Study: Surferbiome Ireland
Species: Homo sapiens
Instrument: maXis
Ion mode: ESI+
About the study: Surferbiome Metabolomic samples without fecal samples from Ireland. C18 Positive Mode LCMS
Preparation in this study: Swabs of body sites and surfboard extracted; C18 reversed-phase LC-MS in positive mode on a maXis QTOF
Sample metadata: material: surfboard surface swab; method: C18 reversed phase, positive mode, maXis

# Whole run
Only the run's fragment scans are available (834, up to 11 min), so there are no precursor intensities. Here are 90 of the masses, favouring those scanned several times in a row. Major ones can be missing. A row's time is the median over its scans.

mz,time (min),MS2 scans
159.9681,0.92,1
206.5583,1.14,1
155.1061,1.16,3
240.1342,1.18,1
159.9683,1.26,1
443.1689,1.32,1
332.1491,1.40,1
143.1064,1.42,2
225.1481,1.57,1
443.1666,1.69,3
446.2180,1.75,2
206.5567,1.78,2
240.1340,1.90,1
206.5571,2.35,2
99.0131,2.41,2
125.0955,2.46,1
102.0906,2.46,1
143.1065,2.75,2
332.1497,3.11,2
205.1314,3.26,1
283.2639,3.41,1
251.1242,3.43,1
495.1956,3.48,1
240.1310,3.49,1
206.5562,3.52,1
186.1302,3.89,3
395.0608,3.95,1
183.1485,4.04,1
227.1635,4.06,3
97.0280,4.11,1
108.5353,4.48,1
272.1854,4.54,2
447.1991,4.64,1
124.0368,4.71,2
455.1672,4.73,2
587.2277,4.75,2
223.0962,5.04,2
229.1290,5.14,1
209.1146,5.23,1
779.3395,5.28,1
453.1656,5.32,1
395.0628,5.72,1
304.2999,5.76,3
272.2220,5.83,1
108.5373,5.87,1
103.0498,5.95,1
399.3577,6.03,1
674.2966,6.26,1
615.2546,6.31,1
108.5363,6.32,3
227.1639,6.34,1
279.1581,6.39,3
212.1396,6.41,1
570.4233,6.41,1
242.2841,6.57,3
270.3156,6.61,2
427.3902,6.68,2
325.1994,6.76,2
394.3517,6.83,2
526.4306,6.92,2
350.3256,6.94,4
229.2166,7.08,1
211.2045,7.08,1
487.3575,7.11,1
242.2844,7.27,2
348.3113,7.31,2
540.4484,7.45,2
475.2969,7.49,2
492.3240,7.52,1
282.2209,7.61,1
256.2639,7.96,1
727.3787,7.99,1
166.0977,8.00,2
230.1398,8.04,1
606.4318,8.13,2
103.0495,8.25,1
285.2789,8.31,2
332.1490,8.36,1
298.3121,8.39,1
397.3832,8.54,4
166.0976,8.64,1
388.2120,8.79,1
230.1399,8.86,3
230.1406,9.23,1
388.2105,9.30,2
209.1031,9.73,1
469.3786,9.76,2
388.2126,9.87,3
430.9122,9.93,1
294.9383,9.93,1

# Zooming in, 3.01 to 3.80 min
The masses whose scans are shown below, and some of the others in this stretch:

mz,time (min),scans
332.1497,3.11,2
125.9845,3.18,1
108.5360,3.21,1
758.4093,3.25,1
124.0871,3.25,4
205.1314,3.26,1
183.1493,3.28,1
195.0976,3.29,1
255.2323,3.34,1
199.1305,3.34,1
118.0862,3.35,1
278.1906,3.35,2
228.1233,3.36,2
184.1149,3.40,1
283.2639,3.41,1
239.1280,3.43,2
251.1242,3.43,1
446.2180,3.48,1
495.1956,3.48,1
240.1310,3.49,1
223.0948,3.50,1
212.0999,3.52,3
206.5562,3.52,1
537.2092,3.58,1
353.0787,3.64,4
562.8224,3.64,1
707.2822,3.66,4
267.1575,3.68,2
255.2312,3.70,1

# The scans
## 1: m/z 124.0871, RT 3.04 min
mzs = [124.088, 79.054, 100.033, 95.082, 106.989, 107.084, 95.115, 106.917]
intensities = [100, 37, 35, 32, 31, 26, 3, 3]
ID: Likely formula C6H9N3 ([M+H]+, ion C6H10N3+).

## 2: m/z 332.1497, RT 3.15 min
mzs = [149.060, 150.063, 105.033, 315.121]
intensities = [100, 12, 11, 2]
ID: Composition C18H22NO5+; not identified further. A better scan would help confirm this. (p = 0.94).
Peak formulas, by exact mass:
m/z 149.060 C9H9O2+
m/z 105.033 C7H5O+

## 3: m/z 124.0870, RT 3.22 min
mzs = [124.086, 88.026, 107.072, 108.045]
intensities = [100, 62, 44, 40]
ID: Best ion formula, uncertain: C6H10N3+.

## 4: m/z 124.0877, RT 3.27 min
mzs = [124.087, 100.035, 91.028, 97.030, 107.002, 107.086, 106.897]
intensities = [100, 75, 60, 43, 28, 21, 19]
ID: Fragments with one fitting formula: 107.086 C8H11+.

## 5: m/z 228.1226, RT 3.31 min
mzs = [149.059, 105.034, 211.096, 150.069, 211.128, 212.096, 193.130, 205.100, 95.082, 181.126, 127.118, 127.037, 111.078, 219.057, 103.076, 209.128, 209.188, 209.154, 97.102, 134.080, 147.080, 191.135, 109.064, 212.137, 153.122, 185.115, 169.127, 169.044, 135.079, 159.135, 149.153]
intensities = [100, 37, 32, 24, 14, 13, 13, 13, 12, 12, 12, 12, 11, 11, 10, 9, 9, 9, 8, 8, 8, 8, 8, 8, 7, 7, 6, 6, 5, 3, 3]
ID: Best ion formula, uncertain: C11H18NO4+. (p = 0.57).
Candidates for C11H14O4 [M+NH4]+, with the chance of each:
2-(2-Hydroxyethoxy)ethyl benzoate, O=C(OCCOCCO)c1ccccc1, p=13%
other, p=87%
Peak formulas, by exact mass:
m/z 211.096 C11H15O4+
m/z 149.059 C9H9O2+
m/z 147.080 C10H11O+
m/z 134.080 C5H12NO3+
m/z 105.034 C7H5O+
m/z 103.076 C5H11O2+

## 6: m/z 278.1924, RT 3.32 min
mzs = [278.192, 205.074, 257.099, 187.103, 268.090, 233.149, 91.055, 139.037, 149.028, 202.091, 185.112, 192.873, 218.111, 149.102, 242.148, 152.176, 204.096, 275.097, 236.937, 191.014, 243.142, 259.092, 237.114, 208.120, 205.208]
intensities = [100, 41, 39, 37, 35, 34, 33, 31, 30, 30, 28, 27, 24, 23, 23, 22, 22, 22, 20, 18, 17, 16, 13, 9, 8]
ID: Best ion formula, uncertain: C20H24N+. A better scan would help confirm this. Some main peaks are unassigned, so the spectrum may be mixed.

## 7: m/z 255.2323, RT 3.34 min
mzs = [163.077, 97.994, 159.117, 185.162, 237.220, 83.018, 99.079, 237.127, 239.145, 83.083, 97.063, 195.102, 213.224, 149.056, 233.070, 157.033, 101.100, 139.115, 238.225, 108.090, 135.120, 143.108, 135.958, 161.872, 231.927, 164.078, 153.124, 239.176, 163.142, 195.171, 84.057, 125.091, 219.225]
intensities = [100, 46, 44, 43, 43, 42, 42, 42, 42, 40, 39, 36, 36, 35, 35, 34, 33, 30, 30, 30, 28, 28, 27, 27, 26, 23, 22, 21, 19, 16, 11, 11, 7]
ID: Best ion formula, uncertain: C16H31O2+. Some main peaks are unassigned, so the spectrum may be mixed.

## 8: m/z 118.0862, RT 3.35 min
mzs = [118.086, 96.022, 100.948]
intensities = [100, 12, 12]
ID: Best ion formula, uncertain: C5H12NO2+. A better scan would help confirm this.

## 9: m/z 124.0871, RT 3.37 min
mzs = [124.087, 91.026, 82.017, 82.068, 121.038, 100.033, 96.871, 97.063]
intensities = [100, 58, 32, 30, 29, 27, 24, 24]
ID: Best ion formula, uncertain: C6H10N3+.

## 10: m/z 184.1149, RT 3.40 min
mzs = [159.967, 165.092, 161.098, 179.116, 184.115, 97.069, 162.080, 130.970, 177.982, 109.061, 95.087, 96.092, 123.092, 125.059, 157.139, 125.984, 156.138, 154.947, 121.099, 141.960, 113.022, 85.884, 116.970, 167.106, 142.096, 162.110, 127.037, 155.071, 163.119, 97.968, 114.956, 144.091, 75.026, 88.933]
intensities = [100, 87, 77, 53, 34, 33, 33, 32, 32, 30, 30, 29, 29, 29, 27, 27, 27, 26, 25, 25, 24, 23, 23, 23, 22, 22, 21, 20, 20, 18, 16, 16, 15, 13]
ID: No annotation.

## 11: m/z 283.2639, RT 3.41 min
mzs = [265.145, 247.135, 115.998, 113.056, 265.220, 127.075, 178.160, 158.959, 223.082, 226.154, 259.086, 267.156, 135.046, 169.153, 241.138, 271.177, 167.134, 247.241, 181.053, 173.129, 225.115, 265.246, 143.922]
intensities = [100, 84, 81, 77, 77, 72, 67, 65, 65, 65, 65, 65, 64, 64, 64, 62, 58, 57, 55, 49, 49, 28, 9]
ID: Best ion formula, uncertain: C18H35O2+. Some main peaks are unassigned, so the spectrum may be mixed.

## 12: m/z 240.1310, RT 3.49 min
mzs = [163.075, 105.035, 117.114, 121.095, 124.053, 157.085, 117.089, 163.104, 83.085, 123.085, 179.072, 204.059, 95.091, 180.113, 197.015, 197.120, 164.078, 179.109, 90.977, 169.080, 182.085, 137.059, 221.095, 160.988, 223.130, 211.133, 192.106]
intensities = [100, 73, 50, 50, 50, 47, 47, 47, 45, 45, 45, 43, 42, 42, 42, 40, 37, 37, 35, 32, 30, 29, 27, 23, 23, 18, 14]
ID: Fragments with one fitting formula: 83.085 C6H11+.

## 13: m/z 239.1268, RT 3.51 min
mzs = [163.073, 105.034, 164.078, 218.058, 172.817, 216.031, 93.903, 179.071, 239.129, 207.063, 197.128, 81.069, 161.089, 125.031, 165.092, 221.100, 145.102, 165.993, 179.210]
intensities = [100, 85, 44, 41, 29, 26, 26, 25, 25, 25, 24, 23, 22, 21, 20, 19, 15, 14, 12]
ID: Best ion formula, uncertain: C13H19O4+. A better scan would help confirm this. Some main peaks are unassigned, so the spectrum may be mixed.

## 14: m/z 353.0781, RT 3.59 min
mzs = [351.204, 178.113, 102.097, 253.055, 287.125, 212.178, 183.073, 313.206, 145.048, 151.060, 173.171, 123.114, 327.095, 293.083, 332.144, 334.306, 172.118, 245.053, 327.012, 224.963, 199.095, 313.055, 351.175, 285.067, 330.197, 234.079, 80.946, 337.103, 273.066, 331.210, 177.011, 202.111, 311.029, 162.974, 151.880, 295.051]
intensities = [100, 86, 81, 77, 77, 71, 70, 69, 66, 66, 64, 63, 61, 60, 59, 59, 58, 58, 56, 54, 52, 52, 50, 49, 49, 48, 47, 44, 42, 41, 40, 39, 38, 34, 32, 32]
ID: Mass differences fit C3H6 to 311.029.

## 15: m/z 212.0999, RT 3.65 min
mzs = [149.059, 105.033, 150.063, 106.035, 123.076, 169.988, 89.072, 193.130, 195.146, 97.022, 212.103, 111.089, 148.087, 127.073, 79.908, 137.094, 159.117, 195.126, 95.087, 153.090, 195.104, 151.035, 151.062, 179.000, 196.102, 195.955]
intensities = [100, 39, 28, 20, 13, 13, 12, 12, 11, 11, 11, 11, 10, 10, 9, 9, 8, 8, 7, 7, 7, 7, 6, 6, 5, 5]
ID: Fragments with one fitting formula: 89.072 C3H9N2O+.

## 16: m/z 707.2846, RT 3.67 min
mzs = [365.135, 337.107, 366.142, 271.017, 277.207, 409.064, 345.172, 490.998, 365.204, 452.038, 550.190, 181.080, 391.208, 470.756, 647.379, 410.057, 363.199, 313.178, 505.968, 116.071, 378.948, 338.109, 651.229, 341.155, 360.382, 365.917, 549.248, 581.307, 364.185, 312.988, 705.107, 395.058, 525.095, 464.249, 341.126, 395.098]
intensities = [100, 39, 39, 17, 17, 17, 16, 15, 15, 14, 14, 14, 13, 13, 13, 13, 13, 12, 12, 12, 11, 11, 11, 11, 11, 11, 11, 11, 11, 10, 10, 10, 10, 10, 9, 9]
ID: Best ion formula, uncertain: C40H44NaO10+. Another ion of the same compound would help confirm this.

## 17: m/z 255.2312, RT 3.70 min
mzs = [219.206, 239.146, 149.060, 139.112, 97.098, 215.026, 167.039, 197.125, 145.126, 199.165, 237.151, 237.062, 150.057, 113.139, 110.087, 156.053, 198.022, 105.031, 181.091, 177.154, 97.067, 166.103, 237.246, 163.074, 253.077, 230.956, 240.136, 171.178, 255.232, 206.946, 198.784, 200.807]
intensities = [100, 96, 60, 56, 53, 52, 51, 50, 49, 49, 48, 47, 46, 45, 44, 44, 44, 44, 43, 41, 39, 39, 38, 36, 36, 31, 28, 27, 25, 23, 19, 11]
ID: Best ion formula, uncertain: C16H31O2+. A better scan would help confirm this. Some main peaks are unassigned, so the spectrum may be mixed.

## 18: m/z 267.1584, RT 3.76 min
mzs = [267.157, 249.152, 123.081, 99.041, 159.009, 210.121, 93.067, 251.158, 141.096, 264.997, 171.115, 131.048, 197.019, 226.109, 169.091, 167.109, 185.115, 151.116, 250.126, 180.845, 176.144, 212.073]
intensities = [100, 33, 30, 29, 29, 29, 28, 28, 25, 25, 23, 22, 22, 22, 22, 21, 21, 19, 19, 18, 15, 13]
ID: Best ion formula, uncertain: C13H24NaO4+. A better scan would help confirm this.

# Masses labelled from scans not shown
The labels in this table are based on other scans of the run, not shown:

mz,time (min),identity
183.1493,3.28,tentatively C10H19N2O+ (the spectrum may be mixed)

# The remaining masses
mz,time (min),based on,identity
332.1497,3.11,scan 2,probably C18H22NO5+
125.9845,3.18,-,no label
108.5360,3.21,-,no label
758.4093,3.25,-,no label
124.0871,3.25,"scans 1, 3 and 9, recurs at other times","probably C6H9N3 [M+H]+ (perhaps background, or a peak's tail)"
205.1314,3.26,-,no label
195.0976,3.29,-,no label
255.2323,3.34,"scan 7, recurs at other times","tentatively C16H31O2+ (the spectrum may be mixed) (perhaps background, or a peak's tail)"
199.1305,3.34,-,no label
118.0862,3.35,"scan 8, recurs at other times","tentatively C5H12NO2+ (perhaps background, or a peak's tail)"
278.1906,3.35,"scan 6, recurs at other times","tentatively C20H24N+ (the spectrum may be mixed) (perhaps background, or a peak's tail)"
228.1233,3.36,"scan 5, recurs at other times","tentatively C11H18NO4+ (perhaps background, or a peak's tail)"
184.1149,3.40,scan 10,no label
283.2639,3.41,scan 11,tentatively C18H35O2+ (the spectrum may be mixed)
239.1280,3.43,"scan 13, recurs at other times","tentatively C13H19O4+ (the spectrum may be mixed) (perhaps background, or a peak's tail)"
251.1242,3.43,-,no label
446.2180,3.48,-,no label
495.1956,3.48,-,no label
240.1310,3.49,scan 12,no label
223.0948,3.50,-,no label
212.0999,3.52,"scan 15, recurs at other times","no label (perhaps background, or a peak's tail)"
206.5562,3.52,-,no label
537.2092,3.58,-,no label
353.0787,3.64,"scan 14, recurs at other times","no label (perhaps background, or a peak's tail)"
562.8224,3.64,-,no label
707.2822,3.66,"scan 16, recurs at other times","tentatively C40H44NaO10+ (perhaps background, or a peak's tail)"
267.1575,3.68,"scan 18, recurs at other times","tentatively C13H24NaO4+ (perhaps background, or a peak's tail)"
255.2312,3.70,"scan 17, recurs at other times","tentatively C16H31O2+ (the spectrum may be mixed) (perhaps background, or a peak's tail)"